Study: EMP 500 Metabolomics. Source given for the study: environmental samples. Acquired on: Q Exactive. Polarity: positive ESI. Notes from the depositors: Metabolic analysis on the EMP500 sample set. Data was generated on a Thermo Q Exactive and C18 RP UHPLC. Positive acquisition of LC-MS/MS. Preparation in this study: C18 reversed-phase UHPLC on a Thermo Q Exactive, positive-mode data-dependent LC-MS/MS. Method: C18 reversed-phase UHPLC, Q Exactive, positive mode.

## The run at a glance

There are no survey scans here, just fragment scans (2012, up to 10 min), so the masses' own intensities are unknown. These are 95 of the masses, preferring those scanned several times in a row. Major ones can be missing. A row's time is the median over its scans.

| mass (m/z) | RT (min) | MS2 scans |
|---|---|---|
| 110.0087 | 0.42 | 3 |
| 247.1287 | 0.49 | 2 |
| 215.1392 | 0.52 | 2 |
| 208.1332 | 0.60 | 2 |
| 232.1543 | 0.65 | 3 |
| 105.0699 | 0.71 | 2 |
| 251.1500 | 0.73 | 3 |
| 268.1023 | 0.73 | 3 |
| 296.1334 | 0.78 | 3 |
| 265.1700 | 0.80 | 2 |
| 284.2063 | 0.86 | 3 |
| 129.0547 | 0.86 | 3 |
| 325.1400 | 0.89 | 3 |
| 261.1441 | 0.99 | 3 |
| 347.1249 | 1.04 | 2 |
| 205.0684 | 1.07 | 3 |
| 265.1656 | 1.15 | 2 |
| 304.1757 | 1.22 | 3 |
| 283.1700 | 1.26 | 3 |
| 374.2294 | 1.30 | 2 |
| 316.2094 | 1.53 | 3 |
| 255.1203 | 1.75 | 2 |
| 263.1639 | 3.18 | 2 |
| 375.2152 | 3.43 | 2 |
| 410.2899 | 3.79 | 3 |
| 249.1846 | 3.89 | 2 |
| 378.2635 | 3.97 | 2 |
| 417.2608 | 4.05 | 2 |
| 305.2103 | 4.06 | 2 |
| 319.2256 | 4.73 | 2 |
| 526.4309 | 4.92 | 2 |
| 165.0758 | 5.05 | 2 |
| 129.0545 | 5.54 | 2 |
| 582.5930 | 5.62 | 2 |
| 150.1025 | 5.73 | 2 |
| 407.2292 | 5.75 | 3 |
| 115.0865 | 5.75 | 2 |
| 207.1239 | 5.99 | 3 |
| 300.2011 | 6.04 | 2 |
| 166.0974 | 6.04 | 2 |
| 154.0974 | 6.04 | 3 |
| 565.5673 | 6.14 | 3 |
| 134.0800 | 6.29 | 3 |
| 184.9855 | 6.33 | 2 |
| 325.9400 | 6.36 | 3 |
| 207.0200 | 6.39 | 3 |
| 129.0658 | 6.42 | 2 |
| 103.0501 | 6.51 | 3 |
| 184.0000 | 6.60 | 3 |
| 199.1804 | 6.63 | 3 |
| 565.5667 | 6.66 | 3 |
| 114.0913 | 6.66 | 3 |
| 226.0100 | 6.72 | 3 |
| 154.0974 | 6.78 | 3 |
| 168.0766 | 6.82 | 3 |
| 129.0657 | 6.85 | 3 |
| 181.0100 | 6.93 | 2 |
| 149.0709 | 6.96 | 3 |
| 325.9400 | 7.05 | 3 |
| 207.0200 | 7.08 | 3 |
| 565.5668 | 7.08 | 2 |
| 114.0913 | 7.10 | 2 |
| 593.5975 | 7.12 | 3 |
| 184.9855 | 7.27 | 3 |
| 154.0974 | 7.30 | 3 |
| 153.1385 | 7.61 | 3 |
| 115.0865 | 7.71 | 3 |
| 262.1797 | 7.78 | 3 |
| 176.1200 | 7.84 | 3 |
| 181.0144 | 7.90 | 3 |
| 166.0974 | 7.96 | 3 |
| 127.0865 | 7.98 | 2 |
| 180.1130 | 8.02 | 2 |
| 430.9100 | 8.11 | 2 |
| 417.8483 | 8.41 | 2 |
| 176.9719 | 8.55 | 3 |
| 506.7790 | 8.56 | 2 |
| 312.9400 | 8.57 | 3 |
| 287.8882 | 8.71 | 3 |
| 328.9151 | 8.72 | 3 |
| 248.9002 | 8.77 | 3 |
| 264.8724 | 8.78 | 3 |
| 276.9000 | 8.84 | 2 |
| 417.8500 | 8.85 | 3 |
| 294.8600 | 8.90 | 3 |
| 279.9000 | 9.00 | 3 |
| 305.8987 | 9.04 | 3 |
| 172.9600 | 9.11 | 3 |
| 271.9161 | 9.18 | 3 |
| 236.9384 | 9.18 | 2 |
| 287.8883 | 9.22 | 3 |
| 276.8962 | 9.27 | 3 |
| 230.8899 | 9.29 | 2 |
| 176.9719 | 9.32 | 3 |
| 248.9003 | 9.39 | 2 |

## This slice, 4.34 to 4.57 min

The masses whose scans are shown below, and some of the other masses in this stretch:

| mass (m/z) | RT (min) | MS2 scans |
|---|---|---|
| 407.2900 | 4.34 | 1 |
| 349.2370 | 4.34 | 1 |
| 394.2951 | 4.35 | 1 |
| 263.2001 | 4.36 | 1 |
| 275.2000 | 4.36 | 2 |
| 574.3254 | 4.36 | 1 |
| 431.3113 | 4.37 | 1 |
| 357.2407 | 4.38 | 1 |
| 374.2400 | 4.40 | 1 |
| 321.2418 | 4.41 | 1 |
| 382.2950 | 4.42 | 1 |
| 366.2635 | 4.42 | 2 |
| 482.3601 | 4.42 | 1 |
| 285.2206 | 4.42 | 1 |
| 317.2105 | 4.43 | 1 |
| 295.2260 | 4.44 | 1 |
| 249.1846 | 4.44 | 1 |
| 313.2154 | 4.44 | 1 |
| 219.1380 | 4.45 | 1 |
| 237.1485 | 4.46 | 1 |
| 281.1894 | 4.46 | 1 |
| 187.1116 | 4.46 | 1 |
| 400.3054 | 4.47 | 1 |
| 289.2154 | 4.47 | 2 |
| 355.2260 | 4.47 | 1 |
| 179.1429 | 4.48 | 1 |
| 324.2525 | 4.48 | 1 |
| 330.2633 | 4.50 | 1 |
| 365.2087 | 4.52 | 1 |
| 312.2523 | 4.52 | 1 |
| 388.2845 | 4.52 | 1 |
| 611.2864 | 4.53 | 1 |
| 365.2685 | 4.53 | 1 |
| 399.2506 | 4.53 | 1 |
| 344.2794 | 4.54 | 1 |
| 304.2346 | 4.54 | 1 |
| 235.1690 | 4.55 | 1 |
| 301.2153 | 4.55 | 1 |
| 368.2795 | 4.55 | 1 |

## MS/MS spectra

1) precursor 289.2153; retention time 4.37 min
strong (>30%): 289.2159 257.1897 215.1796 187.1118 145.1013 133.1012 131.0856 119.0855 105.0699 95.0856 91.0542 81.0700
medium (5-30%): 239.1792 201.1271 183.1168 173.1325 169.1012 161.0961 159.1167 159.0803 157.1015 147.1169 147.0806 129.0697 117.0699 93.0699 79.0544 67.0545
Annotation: Ion formula C19H29O2+; adduct and structure open. Confidence 1.00.
Assigned peaks:
289.2159 C19H29O2+ (precursor)
257.1897 C18H25O+ loss of CH4O
239.1792 C18H23+
215.1796 C16H23+ loss of C3H6O2
201.1271 C14H17O+ loss of C5H12O
187.1118 C13H15O+ loss of C6H14O
173.1325 C13H17+ loss of C6H12O2
161.0961 C11H13O+ loss of C8H16O
159.1167 C12H15+ loss of C7H14O2
159.0803 C11H11O+ loss of C8H18O
157.1015 C12H13+ loss of C7H16O2
147.1169 C11H15+ loss of C8H14O2
147.0806 C10H11O+ loss of C9H18O
145.1013 C11H13+ loss of C8H16O2
133.1012 C10H13+ loss of C9H16O2
131.0856 C10H11+ loss of C9H18O2
129.0697 C10H9+ loss of C9H20O2
119.0855 C9H11+ loss of C10H18O2
117.0699 C9H9+ loss of C10H20O2
105.0699 C8H9+ loss of C11H20O2
95.0856 C7H11+ loss of C12H18O2
93.0699 C7H9+ loss of C12H20O2
91.0542 C7H7+ loss of C12H22O2
81.0700 C6H9+
79.0544 C6H7+
67.0545 C5H7+

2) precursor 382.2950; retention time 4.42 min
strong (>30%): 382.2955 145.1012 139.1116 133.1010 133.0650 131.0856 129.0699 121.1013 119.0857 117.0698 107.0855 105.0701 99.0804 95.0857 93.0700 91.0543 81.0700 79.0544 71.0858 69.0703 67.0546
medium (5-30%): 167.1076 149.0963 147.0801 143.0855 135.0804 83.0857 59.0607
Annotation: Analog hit: 7-hydroxy-1,4a-dimethyl-9-oxo-7-propan-2-yl-2,3,4,4b,5,6,10,10a-octahydrophenanthrene-1-carboxylic acid | CC(C)C1(O)C=C2C(=O)CC3C(C)(C(=O)O)CCCC3(C)C2CC1 | [M+NH4]+ | delta +30.0470 | +C2H6. Ion C22H40NO4+, neutral C22H36O4. The link is tentative.
Assigned peaks:
382.2955 C22H40NO4+ (precursor)
149.0963 C10H13O+
147.0801 C10H11O+
145.1012 C11H13+
143.0855 C11H11+
139.1116 C9H15O+
135.0804 C9H11O+
133.1010 C10H13+
131.0856 C10H11+
129.0699 C10H9+
121.1013 C9H13+
119.0857 C9H11+
117.0698 C9H9+
107.0855 C8H11+
105.0701 C8H9+
99.0804 C6H11O+
95.0857 C7H11+
93.0700 C7H9+
91.0543 C7H7+
81.0700 C6H9+
79.0544 C6H7+
69.0703 C5H9+
67.0546 C5H7+

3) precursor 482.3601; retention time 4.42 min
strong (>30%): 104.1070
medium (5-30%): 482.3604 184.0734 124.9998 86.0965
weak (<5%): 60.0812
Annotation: [M+H]+ of LPC O-16:0, C24H52NO6P; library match, given at the level the spectrum supports. Class: ether lysophosphatidylcholine.
Assigned peaks:
482.3604 C24H53NO6P+ (precursor)
184.0734 C5H15NO4P+
124.9998 C2H6O4P+
104.1070 C5H14NO+
86.0965 C5H12N+
60.0812 C3H10N+

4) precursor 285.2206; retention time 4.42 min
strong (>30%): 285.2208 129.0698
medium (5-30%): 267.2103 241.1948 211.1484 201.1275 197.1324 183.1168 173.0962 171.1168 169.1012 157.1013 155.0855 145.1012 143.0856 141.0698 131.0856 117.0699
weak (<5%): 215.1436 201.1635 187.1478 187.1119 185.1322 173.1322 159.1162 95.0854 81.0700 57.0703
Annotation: Ion formula C20H29O+; adduct and structure open. Confidence 1.00.
Assigned peaks:
285.2208 C20H29O+ (precursor)
267.2103 C20H27+ loss of H2O
241.1948 C18H25+ loss of C2H4O
215.1436 C15H19O+ loss of C5H10
211.1484 C16H19+ loss of C4H10O
201.1635 C15H21+ loss of C5H8O
201.1275 C14H17O+ loss of C6H12
197.1324 C15H17+ loss of C5H12O
187.1478 C14H19+ loss of C6H10O
187.1119 C13H15O+ loss of C7H14
185.1322 C14H17+ loss of C6H12O
183.1168 C14H15+ loss of C6H14O
173.1322 C13H17+ loss of C7H12O
173.0962 C12H13O+ loss of C8H16
171.1168 C13H15+ loss of C7H14O
169.1012 C13H13+ loss of C7H16O
159.1162 C12H15+ loss of C8H14O
157.1013 C12H13+ loss of C8H16O
155.0855 C12H11+ loss of C8H18O
145.1012 C11H13+ loss of C9H16O
143.0856 C11H11+ loss of C9H18O
141.0698 C11H9+ loss of C9H20O
131.0856 C10H11+ loss of C10H18O
129.0698 C10H9+ loss of C10H20O
117.0699 C9H9+ loss of C11H20O
95.0854 C7H11+ loss of C13H18O
81.0700 C6H9+
57.0703 C4H9+

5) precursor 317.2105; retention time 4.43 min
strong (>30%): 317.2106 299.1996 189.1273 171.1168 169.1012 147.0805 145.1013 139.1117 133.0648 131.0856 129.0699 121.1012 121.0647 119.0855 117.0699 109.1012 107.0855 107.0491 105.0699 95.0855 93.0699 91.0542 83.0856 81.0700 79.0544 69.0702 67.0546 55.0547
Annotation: Ion formula C18H30NaO3+; adduct and structure open. Another ion of the same compound would help confirm this. Confidence 0.92.
Assigned peaks:
317.2106 C18H30NaO3+ (precursor)
299.1996 C18H28NaO2+ loss of H2O
189.1273 C13H17O+
171.1168 C13H15+
169.1012 C13H13+
147.0805 C10H11O+
145.1013 C11H13+
139.1117 C9H15O+ loss of C9H15NaO2
133.0648 C9H9O+
131.0856 C10H11+
129.0699 C10H9+
121.1012 C9H13+ loss of C9H17NaO3
121.0647 C8H9O+ loss of C10H21NaO2
119.0855 C9H11+ loss of C9H19NaO3
117.0699 C9H9+
109.1012 C8H13+
107.0855 C8H11+
107.0491 C7H7O+
105.0699 C8H9+
95.0855 C7H11+
93.0699 C7H9+
91.0542 C7H7+
83.0856 C6H11+
81.0700 C6H9+
79.0544 C6H7+
69.0702 C5H9+
67.0546 C5H7+
55.0547 C4H7+

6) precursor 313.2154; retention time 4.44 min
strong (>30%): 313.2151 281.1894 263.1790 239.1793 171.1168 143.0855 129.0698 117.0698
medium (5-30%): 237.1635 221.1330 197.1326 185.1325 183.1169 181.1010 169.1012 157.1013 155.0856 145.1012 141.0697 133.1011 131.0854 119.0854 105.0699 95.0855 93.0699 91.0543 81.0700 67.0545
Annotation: Ion formula C21H29O2+; adduct and structure open. Confidence 1.00.
Assigned peaks:
313.2151 C21H29O2+ (precursor)
281.1894 C20H25O+ loss of CH4O
263.1790 C20H23+
239.1793 C18H23+ loss of C3H6O2
237.1635 C18H21+ loss of C3H8O2
197.1326 C15H17+ loss of C6H12O2
185.1325 C14H17+ loss of C7H12O2
183.1169 C14H15+ loss of C7H14O2
181.1010 C14H13+ loss of C7H16O2
171.1168 C13H15+ loss of C8H14O2
169.1012 C13H13+ loss of C8H16O2
157.1013 C12H13+ loss of C9H16O2
155.0856 C12H11+ loss of C9H18O2
145.1012 C11H13+ loss of C10H16O2
143.0855 C11H11+ loss of C10H18O2
141.0697 C11H9+ loss of C10H20O2
133.1011 C10H13+ loss of C11H16O2
131.0854 C10H11+ loss of C11H18O2
129.0698 C10H9+ loss of C11H20O2
119.0854 C9H11+ loss of C12H18O2
117.0698 C9H9+ loss of C12H20O2
105.0699 C8H9+
95.0855 C7H11+
93.0699 C7H9+
91.0543 C7H7+
81.0700 C6H9+
67.0545 C5H7+

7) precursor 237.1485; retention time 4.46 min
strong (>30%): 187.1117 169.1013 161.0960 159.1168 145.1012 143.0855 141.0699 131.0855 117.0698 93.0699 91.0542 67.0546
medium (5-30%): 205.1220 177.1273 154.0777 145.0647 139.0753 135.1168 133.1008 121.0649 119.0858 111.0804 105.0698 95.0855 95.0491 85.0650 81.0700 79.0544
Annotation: Ion formula C14H21O3+; adduct and structure open. Confidence 1.00.
Assigned peaks:
205.1220 C13H17O2+ loss of CH4O
187.1117 C13H15O+
177.1273 C12H17O+ loss of C2H4O2
169.1013 C13H13+
161.0960 C11H13O+ loss of C3H8O2
159.1168 C12H15+ loss of C2H6O3
145.1012 C11H13+ loss of C3H8O3
143.0855 C11H11+
141.0699 C11H9+
139.0753 C8H11O2+ loss of C6H10O
135.1168 C10H15+ loss of C4H6O3
133.1008 C10H13+ loss of C4H8O3
131.0855 C10H11+ loss of C4H10O3
121.0649 C8H9O+ loss of C6H12O2
119.0858 C9H11+ loss of C5H10O3
117.0698 C9H9+ loss of C5H12O3
111.0804 C7H11O+ loss of C7H10O2
105.0698 C8H9+ loss of C6H12O3
95.0855 C7H11+ loss of C7H10O3
95.0491 C6H7O+ loss of C8H14O2
93.0699 C7H9+ loss of C7H12O3
91.0542 C7H7+ loss of C7H14O3
85.0650 C5H9O+ loss of C9H12O2
81.0700 C6H9+ loss of C8H12O3
79.0544 C6H7+ loss of C8H14O3
67.0546 C5H7+ loss of C9H14O3

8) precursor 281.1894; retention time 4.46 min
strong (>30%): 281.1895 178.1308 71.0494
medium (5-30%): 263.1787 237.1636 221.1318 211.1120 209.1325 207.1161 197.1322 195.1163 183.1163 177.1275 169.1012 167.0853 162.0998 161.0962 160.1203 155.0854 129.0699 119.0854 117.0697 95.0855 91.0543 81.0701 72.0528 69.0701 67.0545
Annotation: Best ion formula, uncertain: C20H25O+. Confidence 0.83.
Assigned peaks:
281.1895 C20H25O+ (precursor)
263.1787 C20H23+ loss of H2O
237.1636 C18H21+ loss of C2H4O
221.1318 C17H17+ loss of C3H8O
211.1120 C15H15O+ loss of C5H10
209.1325 C16H17+ loss of C4H8O
207.1161 C16H15+ loss of C4H10O
197.1322 C15H17+ loss of C5H8O
195.1163 C15H15+ loss of C5H10O
183.1163 C14H15+ loss of C6H10O
177.1275 C12H17O+ loss of C8H8
169.1012 C13H13+ loss of C7H12O
167.0853 C13H11+ loss of C7H14O
161.0962 C11H13O+ loss of C9H12
155.0854 C12H11+ loss of C8H14O
129.0699 C10H9+ loss of C10H16O
119.0854 C9H11+ loss of C11H14O
117.0697 C9H9+ loss of C11H16O
95.0855 C7H11+ loss of C13H14O
91.0543 C7H7+ loss of C13H18O
81.0701 C6H9+
71.0494 C4H7O+
69.0701 C5H9+
67.0545 C5H7+

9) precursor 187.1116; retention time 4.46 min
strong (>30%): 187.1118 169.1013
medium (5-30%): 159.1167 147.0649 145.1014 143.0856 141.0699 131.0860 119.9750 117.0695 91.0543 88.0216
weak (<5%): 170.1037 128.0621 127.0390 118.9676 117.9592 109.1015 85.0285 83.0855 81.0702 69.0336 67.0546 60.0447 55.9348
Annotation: Ion formula C13H15O+; adduct and structure open. Confidence 0.99.
Assigned peaks:
187.1118 C13H15O+ (precursor)
169.1013 C13H13+ loss of H2O
159.1167 C12H15+ loss of CO
145.1014 C11H13+ loss of C2H2O
143.0856 C11H11+ loss of C2H4O
141.0699 C11H9+ loss of C2H6O
131.0860 C10H11+ loss of C3H4O
117.0695 C9H9+ loss of C4H6O
91.0543 C7H7+ loss of C6H8O
83.0855 C6H11+ loss of C7H4O
69.0336 C4H5O+ loss of C9H10
67.0546 C5H7+ loss of C8H8O

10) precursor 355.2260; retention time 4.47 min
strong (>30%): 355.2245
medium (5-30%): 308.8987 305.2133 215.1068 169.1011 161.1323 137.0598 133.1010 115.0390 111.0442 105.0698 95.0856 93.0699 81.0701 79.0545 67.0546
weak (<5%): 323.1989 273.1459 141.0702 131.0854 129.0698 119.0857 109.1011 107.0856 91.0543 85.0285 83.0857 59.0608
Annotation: Best ion formula, uncertain: C23H31O3+. Confidence 0.68.
Assigned peaks:
355.2245 C23H31O3+ (precursor)
323.1989 C22H27O2+ loss of CH4O
215.1068 C14H15O2+ loss of C9H16O
169.1011 C13H13+ loss of C10H18O3
161.1323 C12H17+ loss of C11H14O3
141.0702 C11H9+
137.0598 C8H9O2+
133.1010 C10H13+
131.0854 C10H11+
129.0698 C10H9+
119.0857 C9H11+
115.0390 C5H7O3+
111.0442 C6H7O2+
109.1011 C8H13+
107.0856 C8H11+
105.0698 C8H9+
95.0856 C7H11+
93.0699 C7H9+
91.0543 C7H7+
85.0285 C4H5O2+
83.0857 C6H11+
81.0701 C6H9+
79.0545 C6H7+
67.0546 C5H7+

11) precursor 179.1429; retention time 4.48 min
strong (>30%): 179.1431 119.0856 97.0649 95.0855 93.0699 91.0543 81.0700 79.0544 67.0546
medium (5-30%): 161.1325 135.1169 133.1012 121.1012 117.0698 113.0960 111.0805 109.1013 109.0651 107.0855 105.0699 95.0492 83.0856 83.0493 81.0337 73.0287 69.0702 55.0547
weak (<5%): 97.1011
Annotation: Ion formula C12H19O+; adduct and structure open. Confidence 1.00.
Assigned peaks:
179.1431 C12H19O+ (precursor)
161.1325 C12H17+ loss of H2O
135.1169 C10H15+ loss of C2H4O
133.1012 C10H13+ loss of C2H6O
121.1012 C9H13+ loss of C3H6O
119.0856 C9H11+ loss of C3H8O
117.0698 C9H9+
113.0960 C7H13O+ loss of C5H6
111.0805 C7H11O+ loss of C5H8
109.1013 C8H13+ loss of C4H6O
109.0651 C7H9O+ loss of C5H10
107.0855 C8H11+ loss of C4H8O
105.0699 C8H9+ loss of C4H10O
97.1011 C7H13+ loss of C5H6O
97.0649 C6H9O+ loss of C6H10
95.0855 C7H11+ loss of C5H8O
95.0492 C6H7O+ loss of C6H12
93.0699 C7H9+ loss of C5H10O
91.0543 C7H7+ loss of C5H12O
83.0856 C6H11+ loss of C6H8O
83.0493 C5H7O+ loss of C7H12
81.0700 C6H9+ loss of C6H10O
81.0337 C5H5O+ loss of C7H14
79.0544 C6H7+ loss of C6H12O
69.0702 C5H9+ loss of C7H10O
67.0546 C5H7+ loss of C7H12O
55.0547 C4H7+ loss of C8H12O

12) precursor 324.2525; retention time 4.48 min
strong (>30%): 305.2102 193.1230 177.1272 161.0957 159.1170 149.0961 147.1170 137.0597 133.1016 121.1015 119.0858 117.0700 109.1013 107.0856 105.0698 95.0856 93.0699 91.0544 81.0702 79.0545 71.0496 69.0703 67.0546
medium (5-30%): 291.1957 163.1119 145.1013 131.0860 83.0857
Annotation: Ion C19H34NO3+, likely [M+NH4]+ of C19H30O3; structure open. Confidence 0.72.
Assigned peaks:
193.1230 C12H17O2+ loss of C7H17NO
177.1272 C12H17O+ loss of C7H17NO2
163.1119 C11H15O+ loss of C8H19NO2
161.0957 C11H13O+
159.1170 C12H15+
149.0961 C10H13O+ loss of C9H21NO2
147.1170 C11H15+ loss of C8H19NO3
145.1013 C11H13+
137.0597 C8H9O2+ loss of C11H25NO
133.1016 C10H13+ loss of C9H21NO3
131.0860 C10H11+
121.1015 C9H13+
119.0858 C9H11+
117.0700 C9H9+
109.1013 C8H13+
107.0856 C8H11+
105.0698 C8H9+
95.0856 C7H11+
93.0699 C7H9+
91.0544 C7H7+
83.0857 C6H11+
81.0702 C6H9+
79.0545 C6H7+
71.0496 C4H7O+
69.0703 C5H9+
67.0546 C5H7+

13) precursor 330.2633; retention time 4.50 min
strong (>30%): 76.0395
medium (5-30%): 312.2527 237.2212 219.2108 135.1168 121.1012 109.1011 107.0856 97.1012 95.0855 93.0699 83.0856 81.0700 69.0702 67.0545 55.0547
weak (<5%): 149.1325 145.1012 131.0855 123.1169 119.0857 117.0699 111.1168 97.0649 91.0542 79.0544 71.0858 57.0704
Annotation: C18H35NO4, seen as [M+H]+. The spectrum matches 3-hydroxyhexadecanoyl glycine, CCCCCCCCCCCCCC(O)CC(=O)NCC(=O)O (MSI level 2). The spectrum does not place double bonds or branches. Belongs to Carboxylic acids and derivatives.
Assigned peaks:
312.2527 C18H34NO3+ loss of H2O
237.2212 C16H29O+ loss of C2H7NO3
219.2108 C16H27+
149.1325 C11H17+
135.1168 C10H15+
123.1169 C9H15+
121.1012 C9H13+
111.1168 C8H15+
109.1011 C8H13+
107.0856 C8H11+
97.1012 C7H13+
97.0649 C6H9O+
95.0855 C7H11+
93.0699 C7H9+
83.0856 C6H11+
81.0700 C6H9+
79.0544 C6H7+
76.0395 C2H6NO2+
71.0858 C5H11+
69.0702 C5H9+
67.0545 C5H7+
57.0704 C4H9+
55.0547 C4H7+

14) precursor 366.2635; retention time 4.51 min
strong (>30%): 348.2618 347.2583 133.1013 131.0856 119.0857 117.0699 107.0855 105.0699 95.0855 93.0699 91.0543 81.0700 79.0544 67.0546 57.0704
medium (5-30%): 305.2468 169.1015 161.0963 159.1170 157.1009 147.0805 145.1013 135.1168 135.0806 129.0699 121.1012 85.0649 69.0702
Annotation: Ion C21H36NO4+, likely [M+NH4]+ of C21H32O4; structure open. Confidence 0.96.
Assigned peaks:
305.2468 C20H33O2+ loss of CH3NO2
169.1015 C13H13+
161.0963 C11H13O+
159.1170 C12H15+
157.1009 C12H13+
147.0805 C10H11O+
145.1013 C11H13+
135.1168 C10H15+
135.0806 C9H11O+
133.1013 C10H13+
131.0856 C10H11+
129.0699 C10H9+
121.1012 C9H13+
119.0857 C9H11+
117.0699 C9H9+
107.0855 C8H11+
105.0699 C8H9+
95.0855 C7H11+
93.0699 C7H9+
91.0543 C7H7+
85.0649 C5H9O+
81.0700 C6H9+
79.0544 C6H7+
69.0702 C5H9+
67.0546 C5H7+
57.0704 C4H9+

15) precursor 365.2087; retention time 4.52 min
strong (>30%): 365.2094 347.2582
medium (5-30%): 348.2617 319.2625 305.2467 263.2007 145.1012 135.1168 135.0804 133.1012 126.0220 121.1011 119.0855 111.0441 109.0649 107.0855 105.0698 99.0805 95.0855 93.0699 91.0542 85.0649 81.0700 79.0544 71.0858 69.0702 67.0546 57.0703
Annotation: Best ion formula, uncertain: C19H34KO4+. Another ion of the same compound would help confirm this.

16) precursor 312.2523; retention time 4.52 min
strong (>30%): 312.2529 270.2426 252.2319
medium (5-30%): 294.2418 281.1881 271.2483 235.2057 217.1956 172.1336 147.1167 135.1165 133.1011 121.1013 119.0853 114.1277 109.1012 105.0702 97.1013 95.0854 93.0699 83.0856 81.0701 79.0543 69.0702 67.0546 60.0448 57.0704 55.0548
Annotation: Comes out with scan 13, and the two masses fit one molecule, C18H35NO4, as [M+H]+ there and [M+H-H2O]+ here. That would make the ion C18H34NO3+.
Assigned peaks:
312.2529 C18H34NO3+ (precursor)
294.2418 C18H32NO2+ loss of H2O
270.2426 C16H32NO2+ loss of C2H2O
252.2319 C16H30NO+ loss of C2H4O2
235.2057 C16H27O+ loss of C2H7NO2
217.1956 C16H25+
172.1336 C9H18NO2+ loss of C9H16O
147.1167 C11H15+
135.1165 C10H15+ loss of C8H19NO3
133.1011 C10H13+
121.1013 C9H13+ loss of C9H21NO3
119.0853 C9H11+
114.1277 C7H16N+ loss of C11H18O3
109.1012 C8H13+
105.0702 C8H9+
97.1013 C7H13+
95.0854 C7H11+
93.0699 C7H9+
83.0856 C6H11+
81.0701 C6H9+
79.0543 C6H7+
69.0702 C5H9+
67.0546 C5H7+
60.0448 C2H6NO+
57.0704 C4H9+
55.0548 C4H7+

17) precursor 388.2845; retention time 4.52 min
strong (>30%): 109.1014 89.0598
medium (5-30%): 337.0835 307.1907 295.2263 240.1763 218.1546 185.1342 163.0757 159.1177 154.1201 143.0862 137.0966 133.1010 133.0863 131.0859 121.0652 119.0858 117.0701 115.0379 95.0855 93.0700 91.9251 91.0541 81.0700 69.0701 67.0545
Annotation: Best ion formula, uncertain: C24H38NO3+. Confidence 0.57.
Assigned peaks:
295.2263 C18H31O3+ loss of C6H7N
218.1546 C14H20NO+ loss of C10H18O2
163.0757 C10H11O2+
159.1177 C12H15+
143.0862 C11H11+
137.0966 C9H13O+
133.1010 C10H13+
131.0859 C10H11+
121.0652 C8H9O+
119.0858 C9H11+
117.0701 C9H9+
109.1014 C8H13+
95.0855 C7H11+
93.0700 C7H9+
91.0541 C7H7+
81.0700 C6H9+
69.0701 C5H9+
67.0545 C5H7+

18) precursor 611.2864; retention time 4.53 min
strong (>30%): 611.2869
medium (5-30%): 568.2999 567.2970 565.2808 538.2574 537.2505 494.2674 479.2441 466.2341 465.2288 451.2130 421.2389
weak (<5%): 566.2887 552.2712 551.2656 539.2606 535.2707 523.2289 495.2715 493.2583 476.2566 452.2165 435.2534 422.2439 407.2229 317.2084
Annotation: Ion C35H39N4O6+, likely [M+H]+ of C35H38N4O6; structure open. Confidence 0.95. Class: Tetrapyrroles and derivatives.
Assigned peaks:
611.2869 C35H39N4O6+ (precursor)
567.2970 C34H39N4O4+ loss of CO2
565.2808 C34H37N4O4+ loss of CH2O2
551.2656 C33H35N4O4+ loss of C2H4O2
538.2574 C34H36NO5+ loss of CH3N3O
537.2505 C32H33N4O4+ loss of C3H6O2
535.2707 C33H35N4O3+ loss of C2H4O3
479.2441 C30H31N4O2+ loss of C5H8O4
465.2288 C29H29N4O2+ loss of C6H10O4
317.2084 C15H29N2O5+

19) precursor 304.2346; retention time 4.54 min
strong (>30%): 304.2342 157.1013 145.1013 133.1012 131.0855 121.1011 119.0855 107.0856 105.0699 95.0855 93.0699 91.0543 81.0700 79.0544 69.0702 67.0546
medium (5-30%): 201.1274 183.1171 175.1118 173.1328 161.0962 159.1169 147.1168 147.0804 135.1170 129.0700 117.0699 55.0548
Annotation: Best ion formula, uncertain: C20H31O2+. What was isolated is the M+1 isotope of that ion. Confidence 0.83.

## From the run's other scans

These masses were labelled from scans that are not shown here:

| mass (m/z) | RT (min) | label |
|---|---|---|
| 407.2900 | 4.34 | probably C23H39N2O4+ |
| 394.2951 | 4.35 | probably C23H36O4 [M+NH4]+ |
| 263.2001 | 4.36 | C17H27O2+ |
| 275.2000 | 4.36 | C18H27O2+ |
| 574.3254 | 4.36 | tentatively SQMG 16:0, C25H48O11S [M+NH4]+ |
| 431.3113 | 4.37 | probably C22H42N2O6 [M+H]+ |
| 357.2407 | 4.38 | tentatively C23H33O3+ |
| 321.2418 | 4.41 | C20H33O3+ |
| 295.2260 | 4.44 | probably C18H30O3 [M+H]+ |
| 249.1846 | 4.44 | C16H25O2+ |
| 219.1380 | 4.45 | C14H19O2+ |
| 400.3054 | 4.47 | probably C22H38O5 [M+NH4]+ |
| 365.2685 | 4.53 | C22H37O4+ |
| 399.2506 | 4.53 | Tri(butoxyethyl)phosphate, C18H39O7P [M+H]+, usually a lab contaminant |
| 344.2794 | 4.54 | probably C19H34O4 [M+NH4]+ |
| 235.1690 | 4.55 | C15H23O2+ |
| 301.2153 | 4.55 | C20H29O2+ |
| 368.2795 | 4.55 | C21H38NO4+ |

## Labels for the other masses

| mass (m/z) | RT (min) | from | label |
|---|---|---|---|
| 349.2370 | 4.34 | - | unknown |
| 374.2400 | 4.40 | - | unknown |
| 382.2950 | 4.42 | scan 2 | probably C22H36O4 [M+NH4]+ |
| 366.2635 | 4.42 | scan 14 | probably C21H32O4 [M+NH4]+ |
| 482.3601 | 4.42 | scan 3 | putatively LPC O-16:0, C24H52NO6P [M+H]+ |
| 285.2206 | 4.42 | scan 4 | C20H29O+ |
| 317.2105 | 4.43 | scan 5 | probably C18H30NaO3+ |
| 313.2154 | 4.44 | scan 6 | C21H29O2+ |
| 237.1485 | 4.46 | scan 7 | C14H21O3+ |
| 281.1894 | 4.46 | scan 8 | tentatively C20H25O+ |
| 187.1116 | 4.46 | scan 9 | C13H15O+ |
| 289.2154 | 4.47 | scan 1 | C19H29O2+ |
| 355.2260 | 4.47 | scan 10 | tentatively C23H31O3+ |
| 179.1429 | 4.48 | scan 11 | C12H19O+ |
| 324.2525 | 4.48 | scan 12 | probably C19H30O3 [M+NH4]+ |
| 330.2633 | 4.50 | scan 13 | putatively 3-hydroxyhexadecanoyl glycine or an isomer, C18H35NO4 [M+H]+ |
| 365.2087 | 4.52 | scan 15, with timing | probably [M+K]+ of the molecule that gives 344.2794 (C19H34O4) |
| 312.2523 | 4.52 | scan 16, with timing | probably [M+H-H2O]+ of the molecule that gives 330.2633 (putatively 3-hydroxyhexadecanoyl glycine or an isomer) |
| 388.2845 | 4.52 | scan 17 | tentatively C24H38NO3+ |
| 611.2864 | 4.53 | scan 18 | probably C35H38N4O6 [M+H]+ |
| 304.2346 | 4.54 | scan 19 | perhaps an isotope peak of C20H31O2+ |

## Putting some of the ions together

- At 4.50 min, 2 masses probably come from one molecule, putatively 3-hydroxyhexadecanoyl glycine or an isomer (C18H35NO4): 330.2633 [M+H]+ and 312.2523 [M+H-H2O]+.
- At 4.54 min, 2 masses probably come from one molecule, C19H34O4: 344.2794 [M+NH4]+ and 365.2087 [M+K]+.